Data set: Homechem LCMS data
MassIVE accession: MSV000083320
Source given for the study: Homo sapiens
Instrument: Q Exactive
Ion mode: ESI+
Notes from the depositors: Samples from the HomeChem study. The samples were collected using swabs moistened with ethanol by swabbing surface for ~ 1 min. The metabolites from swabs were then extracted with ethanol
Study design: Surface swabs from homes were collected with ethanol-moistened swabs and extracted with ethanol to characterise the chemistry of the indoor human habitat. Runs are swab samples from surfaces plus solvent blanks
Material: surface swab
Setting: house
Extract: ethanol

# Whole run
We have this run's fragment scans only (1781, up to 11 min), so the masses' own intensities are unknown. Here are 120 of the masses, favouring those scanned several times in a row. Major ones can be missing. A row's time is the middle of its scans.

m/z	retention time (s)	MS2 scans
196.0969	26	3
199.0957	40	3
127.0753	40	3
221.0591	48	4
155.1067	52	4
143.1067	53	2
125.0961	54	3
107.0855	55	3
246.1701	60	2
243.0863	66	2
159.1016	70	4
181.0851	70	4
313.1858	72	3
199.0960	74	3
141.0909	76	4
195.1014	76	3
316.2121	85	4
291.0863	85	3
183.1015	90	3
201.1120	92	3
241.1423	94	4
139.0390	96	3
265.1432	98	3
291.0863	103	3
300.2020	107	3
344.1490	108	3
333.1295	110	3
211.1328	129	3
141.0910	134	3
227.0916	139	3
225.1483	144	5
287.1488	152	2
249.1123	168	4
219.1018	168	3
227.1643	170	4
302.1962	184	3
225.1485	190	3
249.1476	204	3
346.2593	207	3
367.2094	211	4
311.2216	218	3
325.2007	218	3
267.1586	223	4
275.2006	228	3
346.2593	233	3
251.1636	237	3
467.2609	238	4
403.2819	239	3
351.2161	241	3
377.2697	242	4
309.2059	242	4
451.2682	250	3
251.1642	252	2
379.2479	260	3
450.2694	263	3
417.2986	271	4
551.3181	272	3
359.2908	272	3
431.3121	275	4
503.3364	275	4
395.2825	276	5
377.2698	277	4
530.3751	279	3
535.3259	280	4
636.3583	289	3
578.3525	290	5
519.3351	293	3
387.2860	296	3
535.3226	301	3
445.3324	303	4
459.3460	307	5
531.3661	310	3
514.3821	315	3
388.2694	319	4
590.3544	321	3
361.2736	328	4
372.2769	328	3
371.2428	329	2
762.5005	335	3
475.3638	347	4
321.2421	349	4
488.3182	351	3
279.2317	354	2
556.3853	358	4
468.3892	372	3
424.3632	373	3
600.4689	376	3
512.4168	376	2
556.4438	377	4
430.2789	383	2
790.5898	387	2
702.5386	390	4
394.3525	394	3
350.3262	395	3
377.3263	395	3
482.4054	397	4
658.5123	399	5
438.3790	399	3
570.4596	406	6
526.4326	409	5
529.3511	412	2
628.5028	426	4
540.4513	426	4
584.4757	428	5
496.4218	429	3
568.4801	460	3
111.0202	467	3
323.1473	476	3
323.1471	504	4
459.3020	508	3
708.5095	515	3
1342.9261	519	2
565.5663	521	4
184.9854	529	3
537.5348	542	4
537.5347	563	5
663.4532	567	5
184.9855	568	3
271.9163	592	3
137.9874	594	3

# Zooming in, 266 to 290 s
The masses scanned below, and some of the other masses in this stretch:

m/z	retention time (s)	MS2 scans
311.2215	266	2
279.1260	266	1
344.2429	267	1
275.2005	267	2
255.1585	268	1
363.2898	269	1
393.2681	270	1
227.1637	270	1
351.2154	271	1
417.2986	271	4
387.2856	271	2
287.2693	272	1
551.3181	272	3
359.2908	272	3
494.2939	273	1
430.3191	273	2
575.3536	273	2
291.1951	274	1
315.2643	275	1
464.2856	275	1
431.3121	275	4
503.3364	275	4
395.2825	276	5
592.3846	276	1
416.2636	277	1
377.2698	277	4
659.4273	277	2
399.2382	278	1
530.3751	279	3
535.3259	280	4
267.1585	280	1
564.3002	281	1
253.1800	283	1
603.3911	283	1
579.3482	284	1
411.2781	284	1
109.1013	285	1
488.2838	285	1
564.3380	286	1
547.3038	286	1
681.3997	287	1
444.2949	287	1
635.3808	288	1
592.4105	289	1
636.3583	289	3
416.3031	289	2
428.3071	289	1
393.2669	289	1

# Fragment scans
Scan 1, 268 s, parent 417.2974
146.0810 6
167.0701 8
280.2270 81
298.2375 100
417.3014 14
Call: Small ions: 146.0810 C6H12NO3+. Ranked ion formulas (unconfirmed): C21H41N2O6+ 0.19. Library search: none.

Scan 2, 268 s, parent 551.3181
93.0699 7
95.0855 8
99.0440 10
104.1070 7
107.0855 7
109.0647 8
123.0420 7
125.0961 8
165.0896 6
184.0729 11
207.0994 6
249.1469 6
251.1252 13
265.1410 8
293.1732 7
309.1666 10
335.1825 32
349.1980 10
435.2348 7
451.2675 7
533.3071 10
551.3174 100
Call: Precursor loses H2O to 533.3071. Small ions: 125.0961 C8H13O+, 109.0647 C7H9O+, 107.0855 C8H11+, 104.1070 C5H14NO+, 99.0440 C5H7O2+, 95.0855 C7H11+, 93.0699 C7H9+. Formula: undetermined. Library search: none.

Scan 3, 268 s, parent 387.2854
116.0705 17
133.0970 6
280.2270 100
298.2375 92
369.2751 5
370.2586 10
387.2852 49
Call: Ion formula probably C20H39N2O5+.
Peaks:
  116.0705 C5H10NO2+
  133.0970 C5H13N2O2+
  280.2270 C17H30NO2+ (C3H9NO3 lost)
  298.2375 C17H32NO3+ (C3H7NO2 lost)
  369.2751 C20H37N2O4+ (H2O lost)
  370.2586 C20H36NO5+ (NH3 lost)
  387.2852 precursor

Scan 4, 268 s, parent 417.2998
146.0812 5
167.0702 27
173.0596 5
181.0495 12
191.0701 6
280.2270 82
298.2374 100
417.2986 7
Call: Ion formula probably C26H41O4+. The call may need more than this one scan. Some main peaks are unassigned, so the spectrum may be mixed.

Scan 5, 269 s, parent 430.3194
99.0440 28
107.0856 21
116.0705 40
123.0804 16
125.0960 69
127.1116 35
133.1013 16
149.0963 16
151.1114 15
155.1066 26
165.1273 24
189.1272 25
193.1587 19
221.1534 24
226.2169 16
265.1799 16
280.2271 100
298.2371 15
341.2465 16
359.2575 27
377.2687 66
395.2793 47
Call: Small ions: 165.1273 C11H17O+, 155.1066 C9H15O2+, 149.0963 C10H13O+, 133.1013 C10H13+, 127.1116 C8H15O+, 125.0960 C8H13O+, 123.0804 C8H11O+, 116.0705 C5H10NO2+, 107.0856 C8H11+, 99.0440 C5H7O2+. Formula: undetermined. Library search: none.

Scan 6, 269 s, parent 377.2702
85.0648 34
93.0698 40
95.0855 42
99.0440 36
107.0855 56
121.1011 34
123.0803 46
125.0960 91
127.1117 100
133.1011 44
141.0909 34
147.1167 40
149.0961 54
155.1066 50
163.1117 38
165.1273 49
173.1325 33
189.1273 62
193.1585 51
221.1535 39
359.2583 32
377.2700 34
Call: Ranked ion formulas (unconfirmed): C23H37O4+ 0.82; C20H41O4S+ 0.10. Under C23H37O4+: fragments: 359.2583 C23H35O3+, 221.1535 C14H21O2+, 193.1585 C13H21O+, 189.1273 C13H17O+, 173.1325 C13H17+, 165.1273 C11H17O+, 163.1117 C11H15O+, 155.1066 C9H15O2+, 149.0961 C10H13O+, 147.1167 C11H15+, 141.0909 C8H13O2+, 133.1011 C10H13+, 127.1117 C8H15O+, 125.0960 C8H13O+, 123.0803 C8H11O+, 121.1011 C9H13+, 107.0855 C8H11+, 99.0440 C5H7O2+, 95.0855 C7H11+, 93.0698 C7H9+, 85.0648 C5H9O+. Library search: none. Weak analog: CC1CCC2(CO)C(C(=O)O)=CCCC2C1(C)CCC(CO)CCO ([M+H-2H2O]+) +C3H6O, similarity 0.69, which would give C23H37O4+.

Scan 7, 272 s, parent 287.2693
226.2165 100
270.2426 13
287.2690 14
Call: Likely formula C16H34N2O2 ([M+H]+, ion C16H35N2O2+).
Peaks:
  226.2165 C14H28NO+ (C2H7NO lost)
  270.2426 C16H32NO2+ (NH3 lost)
  287.2690 precursor
Chance of each structure for C16H34N2O2 [M+H]+:
  N-[2-(2-hydroxyethylamino)ethyl]dodecanamide, CCCCCCCCCCCC(=O)NCCNCCO, p=23%
  something else, p=77%

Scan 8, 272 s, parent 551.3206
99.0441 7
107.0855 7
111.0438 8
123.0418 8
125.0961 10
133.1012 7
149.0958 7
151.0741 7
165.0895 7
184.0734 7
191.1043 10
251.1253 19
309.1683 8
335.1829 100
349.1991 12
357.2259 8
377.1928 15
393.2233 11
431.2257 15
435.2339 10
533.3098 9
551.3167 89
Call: Ion formula probably C28H48NaO9+. This scan alone may not settle the call.
Peaks:
  99.0441 C5H7O2+
  107.0855 C8H11+
  111.0438 C6H7O2+
  123.0418 C5H8NaO2+
  125.0961 C8H13O+
  133.1012 C10H13+
  149.0958 C10H13O+
  165.0895 C8H14NaO2+
  191.1043 C10H16NaO2+
  251.1253 C12H20NaO4+
  335.1829 C17H28NaO5+
  349.1991 C18H30NaO5+
  377.1928 C19H30NaO6+ (C9H18O3 lost)
  393.2233 C20H34NaO6+ (C8H14O3 lost)
  435.2339 C22H36NaO7+ (C6H12O2 lost)
  533.3098 C28H46NaO8+ (H2O lost)
  551.3167 precursor

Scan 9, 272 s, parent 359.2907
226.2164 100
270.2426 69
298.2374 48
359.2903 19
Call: Ion formula probably C19H39N2O4+.
Peaks:
  226.2164 C14H28NO+ (C5H11NO3 lost)
  270.2426 C16H32NO2+ (C3H7NO2 lost)
  298.2374 C17H32NO3+ (C2H7NO lost)
  359.2903 precursor
Chance of each structure for C19H38N2O4 [M+H]+:
  CCCCCCCCCCCC(=O)NCCN(CCO)CCC(=O)O, p=20%
  CCCCCCCCCCCC(=O)NCCN(CCO)C(C)C(=O)O, p=6%
  something else, p=74%

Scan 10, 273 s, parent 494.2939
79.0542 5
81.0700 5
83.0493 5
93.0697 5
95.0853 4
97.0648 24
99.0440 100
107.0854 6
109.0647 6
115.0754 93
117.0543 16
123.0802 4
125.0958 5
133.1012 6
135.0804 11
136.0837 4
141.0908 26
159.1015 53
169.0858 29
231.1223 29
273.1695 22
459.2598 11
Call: Likely formula C23H40O10 ([M+NH4]+, ion C23H44NO10+).
Peaks:
  79.0542 C6H7+
  81.0700 C6H9+
  83.0493 C5H7O+
  93.0697 C7H9+
  95.0853 C7H11+
  97.0648 C6H9O+
  99.0440 C5H7O2+
  107.0854 C8H11+
  109.0647 C7H9O+
  115.0754 C6H11O2+
  117.0543 C5H9O3+
  123.0802 C8H11O+
  125.0958 C8H13O+
  133.1012 C10H13+
  135.0804 C9H11O+
  141.0908 C8H13O2+
  159.1015 C8H15O3+
  169.0858 C9H13O3+
  231.1223 C11H19O5+
  273.1695 C14H25O5+
  459.2598 C23H39O9+ (H2O + NH3 lost)

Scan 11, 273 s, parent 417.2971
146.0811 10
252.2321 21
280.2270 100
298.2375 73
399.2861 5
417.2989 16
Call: Ranked ion formulas (unconfirmed): C21H41N2O6+ 0.80. The first would be C21H40N2O6 as [M+H]+. Under C21H41N2O6+: peaks explained: 399.2861 C21H39N2O5+, 298.2375 C17H32NO3+, 280.2270 C17H30NO2+, 252.2321 C16H30NO+, 146.0811 C6H12NO3+. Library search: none.

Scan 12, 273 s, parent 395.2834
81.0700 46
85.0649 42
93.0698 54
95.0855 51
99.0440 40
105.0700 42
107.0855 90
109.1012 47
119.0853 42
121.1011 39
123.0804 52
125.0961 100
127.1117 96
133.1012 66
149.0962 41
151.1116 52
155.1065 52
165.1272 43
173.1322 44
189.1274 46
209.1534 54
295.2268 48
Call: Small ions: 173.1322 C13H17+, 165.1272 C11H17O+, 155.1065 C9H15O2+, 151.1116 C10H15O+, 149.0962 C10H13O+, 133.1012 C10H13+, 127.1117 C8H15O+, 125.0961 C8H13O+, 123.0804 C8H11O+, 121.1011 C9H13+, 119.0853 C9H11+, 109.1012 C8H13+, 107.0855 C8H11+, 105.0700 C8H9+, 99.0440 C5H7O2+, 95.0855 C7H11+, 93.0698 C7H9+, 85.0649 C5H9O+, 81.0700 C6H9+. Ranked ion formulas (unconfirmed): C20H43O5S+ 0.22. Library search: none.

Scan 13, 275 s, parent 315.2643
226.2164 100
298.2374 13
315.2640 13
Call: Likely formula C17H34N2O3 ([M+H]+, ion C17H35N2O3+).
Peaks:
  226.2164 C14H28NO+ (C3H7NO2 lost)
  298.2374 C17H32NO3+ (NH3 lost)
  315.2640 precursor
Chance of each structure for C17H34N2O3 [M+H]+:
  3-[2-(dodecanoylamino)ethylamino]propanoic acid, CCCCCCCCCCCC(=O)NCCNCCC(=O)O, p=22%
  something else, p=78%

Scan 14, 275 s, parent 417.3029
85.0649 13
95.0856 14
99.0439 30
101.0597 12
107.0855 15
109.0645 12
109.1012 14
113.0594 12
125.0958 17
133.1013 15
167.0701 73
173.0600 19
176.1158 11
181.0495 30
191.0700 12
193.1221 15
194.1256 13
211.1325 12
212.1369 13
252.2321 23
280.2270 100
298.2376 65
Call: Small ions: 133.1013 C10H13+, 109.1012 C8H13+, 107.0855 C8H11+, 101.0597 C5H9O2+, 99.0439 C5H7O2+, 95.0856 C7H11+, 85.0649 C5H9O+. Formula: undetermined. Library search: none.

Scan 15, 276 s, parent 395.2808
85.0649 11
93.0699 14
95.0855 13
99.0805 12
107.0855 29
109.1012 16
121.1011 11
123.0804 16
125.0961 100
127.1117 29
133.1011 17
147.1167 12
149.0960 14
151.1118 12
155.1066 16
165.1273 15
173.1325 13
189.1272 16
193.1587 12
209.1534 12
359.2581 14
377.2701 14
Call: Precursor loses H2O to 377.2701. Ranked ion formulas (unconfirmed): C23H39O5+ 0.76. Under C23H39O5+: fragment formulas: 377.2701 C23H37O4+, 359.2581 C23H35O3+, 209.1534 C13H21O2+, 193.1587 C13H21O+, 189.1272 C13H17O+, 173.1325 C13H17+, 165.1273 C11H17O+, 155.1066 C9H15O2+, 151.1118 C10H15O+, 149.0960 C10H13O+, 147.1167 C11H15+, 133.1011 C10H13+, 127.1117 C8H15O+, 125.0961 C8H13O+, 123.0804 C8H11O+, 121.1011 C9H13+, 109.1012 C8H13+, 107.0855 C8H11+, 99.0805 C6H11O+, 95.0855 C7H11+, 93.0699 C7H9+, 85.0649 C5H9O+. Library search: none. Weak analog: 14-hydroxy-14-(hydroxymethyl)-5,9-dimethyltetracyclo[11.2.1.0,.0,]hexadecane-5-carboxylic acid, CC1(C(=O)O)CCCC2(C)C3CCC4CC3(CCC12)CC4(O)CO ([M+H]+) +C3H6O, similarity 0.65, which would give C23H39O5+.

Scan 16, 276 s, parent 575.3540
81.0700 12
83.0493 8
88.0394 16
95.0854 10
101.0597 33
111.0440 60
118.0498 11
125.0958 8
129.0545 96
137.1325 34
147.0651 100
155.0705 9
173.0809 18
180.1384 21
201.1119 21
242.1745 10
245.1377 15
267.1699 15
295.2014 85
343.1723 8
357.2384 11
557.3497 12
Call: Ion formula probably C28H51N2O10+.
Peaks:
  81.0700 C6H9+
  83.0493 C5H7O+
  88.0394 C3H6NO2+
  95.0854 C7H11+
  101.0597 C5H9O2+
  111.0440 C6H7O2+
  118.0498 C4H8NO3+
  125.0958 C8H13O+
  129.0545 C6H9O3+
  137.1325 C10H17+
  147.0651 C6H11O4+
  155.0705 C8H11O3+
  173.0809 C8H13O4+
  180.1384 C11H18NO+
  201.1119 C10H17O4+
  242.1745 C13H24NO3+
  245.1377 C12H21O5+
  267.1699 C14H23N2O3+
  295.2014 C16H27N2O3+
  343.1723 C12H27N2O9+
  357.2384 C18H33N2O5+

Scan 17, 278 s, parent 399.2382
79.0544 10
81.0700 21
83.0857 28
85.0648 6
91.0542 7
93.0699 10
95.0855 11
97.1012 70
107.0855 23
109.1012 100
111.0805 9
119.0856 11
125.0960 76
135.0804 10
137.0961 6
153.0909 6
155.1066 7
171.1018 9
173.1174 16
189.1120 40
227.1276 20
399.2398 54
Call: Likely formula C21H34O7 ([M+H]+, ion C21H35O7+).
Peaks:
  79.0544 C6H7+
  81.0700 C6H9+
  83.0857 C6H11+
  85.0648 C5H9O+
  91.0542 C7H7+
  93.0699 C7H9+
  95.0855 C7H11+
  97.1012 C7H13+
  107.0855 C8H11+
  109.1012 C8H13+
  111.0805 C7H11O+
  119.0856 C9H11+
  125.0960 C8H13O+
  135.0804 C9H11O+
  137.0961 C9H13O+
  153.0909 C9H13O2+
  155.1066 C9H15O2+
  171.1018 C9H15O3+
  173.1174 C9H17O3+
  189.1120 C9H17O4+
  227.1276 C12H19O4+ (C9H16O3 lost)
  399.2398 precursor

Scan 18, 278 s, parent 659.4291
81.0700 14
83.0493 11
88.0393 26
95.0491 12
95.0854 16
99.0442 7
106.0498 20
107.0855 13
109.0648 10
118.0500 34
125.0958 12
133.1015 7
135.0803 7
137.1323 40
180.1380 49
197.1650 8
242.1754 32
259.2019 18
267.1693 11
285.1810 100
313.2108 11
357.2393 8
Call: Small ions: 137.1323 C10H17+, 135.0803 C9H11O+, 133.1015 C10H13+, 118.0500 C4H8NO3+, 109.0648 C7H9O+, 107.0855 C8H11+, 106.0498 C3H8NO3+, 99.0442 C5H7O2+, 95.0854 C7H11+, 95.0491 C6H7O+, 88.0393 C3H6NO2+, 83.0493 C5H7O+, 81.0700 C6H9+. Formula: undetermined. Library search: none.

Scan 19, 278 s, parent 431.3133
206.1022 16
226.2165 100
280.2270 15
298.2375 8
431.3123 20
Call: Likely formula C22H42N2O6 ([M+H]+, ion C22H43N2O6+).
Peaks:
  206.1022 C8H16NO5+
  226.2165 C14H28NO+
  280.2270 C17H30NO2+ (C5H13NO4 lost)
  298.2375 C17H32NO3+ (C5H11NO3 lost)
  431.3123 precursor
Chance of each structure for C22H42N2O6 [M+H]+:
  CCCCCCCCCCCC(=O)NCCN(CCOCCC(=O)O)CCC(=O)O, p=50%
  something else, p=50%

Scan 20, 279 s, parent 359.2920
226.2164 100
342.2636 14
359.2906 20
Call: Likely formula C19H38N2O4 ([M+H]+, ion C19H39N2O4+).
Peaks:
  226.2164 C14H28NO+ (C5H11NO3 lost)
  342.2636 C19H36NO4+ (NH3 lost)
  359.2906 precursor
Chance of each structure for C19H38N2O4 [M+H]+:
  CCCCCCCCCCCC(=O)NCCN(CCO)CCC(=O)O, p=15%
  something else, p=85%

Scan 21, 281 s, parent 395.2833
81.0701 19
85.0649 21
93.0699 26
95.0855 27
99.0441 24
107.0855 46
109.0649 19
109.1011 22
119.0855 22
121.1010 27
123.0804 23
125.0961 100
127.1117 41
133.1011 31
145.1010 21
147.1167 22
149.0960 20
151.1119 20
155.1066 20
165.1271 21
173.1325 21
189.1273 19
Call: Small ions: 173.1325 C13H17+, 155.1066 C9H15O2+, 151.1119 C10H15O+, 149.0960 C10H13O+, 147.1167 C11H15+, 145.1010 C11H13+, 133.1011 C10H13+, 127.1117 C8H15O+, 125.0961 C8H13O+, 123.0804 C8H11O+, 121.1010 C9H13+, 119.0855 C9H11+, 109.1011 C8H13+, 109.0649 C7H9O+, 107.0855 C8H11+, 99.0441 C5H7O2+, 95.0855 C7H11+, 93.0699 C7H9+, 85.0649 C5H9O+, 81.0701 C6H9+. Ranked ion formulas (unconfirmed): C20H43O5S+ 0.26. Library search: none.

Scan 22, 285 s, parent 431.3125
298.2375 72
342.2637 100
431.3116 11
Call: Likely formula C22H42N2O6 ([M+H]+, ion C22H43N2O6+). This scan alone may not settle the call.
Peaks:
  298.2375 C17H32NO3+ (C5H11NO3 lost)
  342.2637 C19H36NO4+ (C3H7NO2 lost)
  431.3116 precursor
Chance of each structure for C22H42N2O6 [M+H]+:
  CCCCCCCCCCCC(=O)NCCN(CCOCCC(=O)O)CCC(=O)O, p=36%
  something else, p=64%

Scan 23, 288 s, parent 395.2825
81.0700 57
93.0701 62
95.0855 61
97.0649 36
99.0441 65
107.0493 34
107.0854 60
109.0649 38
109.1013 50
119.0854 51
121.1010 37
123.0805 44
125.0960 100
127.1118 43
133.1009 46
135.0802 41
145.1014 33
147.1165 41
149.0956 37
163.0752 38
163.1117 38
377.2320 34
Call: Small ions: 163.1117 C11H15O+, 147.1165 C11H15+, 145.1014 C11H13+, 135.0802 C9H11O+, 133.1009 C10H13+, 127.1118 C8H15O+, 125.0960 C8H13O+, 123.0805 C8H11O+, 121.1010 C9H13+, 119.0854 C9H11+, 109.1013 C8H13+, 109.0649 C7H9O+, 107.0854 C8H11+, 107.0493 C7H7O+, 99.0441 C5H7O2+, 97.0649 C6H9O+, 95.0855 C7H11+, 93.0701 C7H9+, 81.0700 C6H9+. Ranked ion formulas (unconfirmed): C20H43O5S+ 0.36. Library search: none.

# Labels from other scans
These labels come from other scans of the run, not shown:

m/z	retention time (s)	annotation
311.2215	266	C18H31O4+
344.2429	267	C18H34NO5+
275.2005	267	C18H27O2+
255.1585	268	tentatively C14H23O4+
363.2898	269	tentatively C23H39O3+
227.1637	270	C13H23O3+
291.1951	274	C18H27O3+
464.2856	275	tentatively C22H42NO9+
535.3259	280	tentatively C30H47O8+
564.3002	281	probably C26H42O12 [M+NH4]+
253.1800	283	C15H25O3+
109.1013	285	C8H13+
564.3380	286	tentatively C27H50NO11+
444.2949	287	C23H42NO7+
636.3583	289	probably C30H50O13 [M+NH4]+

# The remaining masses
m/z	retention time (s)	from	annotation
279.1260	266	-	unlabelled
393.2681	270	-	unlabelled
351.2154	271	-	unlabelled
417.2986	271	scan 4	tentatively C26H41O4+ (the spectrum may be mixed)
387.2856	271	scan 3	tentatively C20H39N2O5+
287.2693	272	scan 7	probably C16H34N2O2 [M+H]+
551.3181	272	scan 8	tentatively C28H48NaO9+
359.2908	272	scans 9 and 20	probably C19H38N2O4 [M+H]+
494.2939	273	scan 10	probably C23H40O10 [M+NH4]+
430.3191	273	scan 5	unlabelled
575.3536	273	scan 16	tentatively C28H51N2O10+
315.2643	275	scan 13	probably C17H34N2O3 [M+H]+
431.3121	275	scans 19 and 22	probably C22H42N2O6 [M+H]+
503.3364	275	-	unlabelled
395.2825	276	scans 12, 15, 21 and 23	unlabelled
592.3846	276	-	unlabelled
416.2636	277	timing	probably [M+NH4]+ of the molecule that gives 399.2382 (C21H34O7)
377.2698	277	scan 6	unlabelled
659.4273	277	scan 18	unlabelled
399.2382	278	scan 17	probably C21H34O7 [M+H]+
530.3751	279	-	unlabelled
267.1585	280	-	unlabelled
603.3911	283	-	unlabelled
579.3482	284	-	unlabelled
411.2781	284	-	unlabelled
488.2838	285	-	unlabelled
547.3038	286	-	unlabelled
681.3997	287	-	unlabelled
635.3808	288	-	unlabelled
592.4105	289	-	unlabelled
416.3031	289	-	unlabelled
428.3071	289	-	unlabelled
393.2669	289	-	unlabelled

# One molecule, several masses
- At 278 s, 2 masses probably come from one molecule, C21H34O7: 399.2382 [M+H]+ and 416.2636 [M+NH4]+.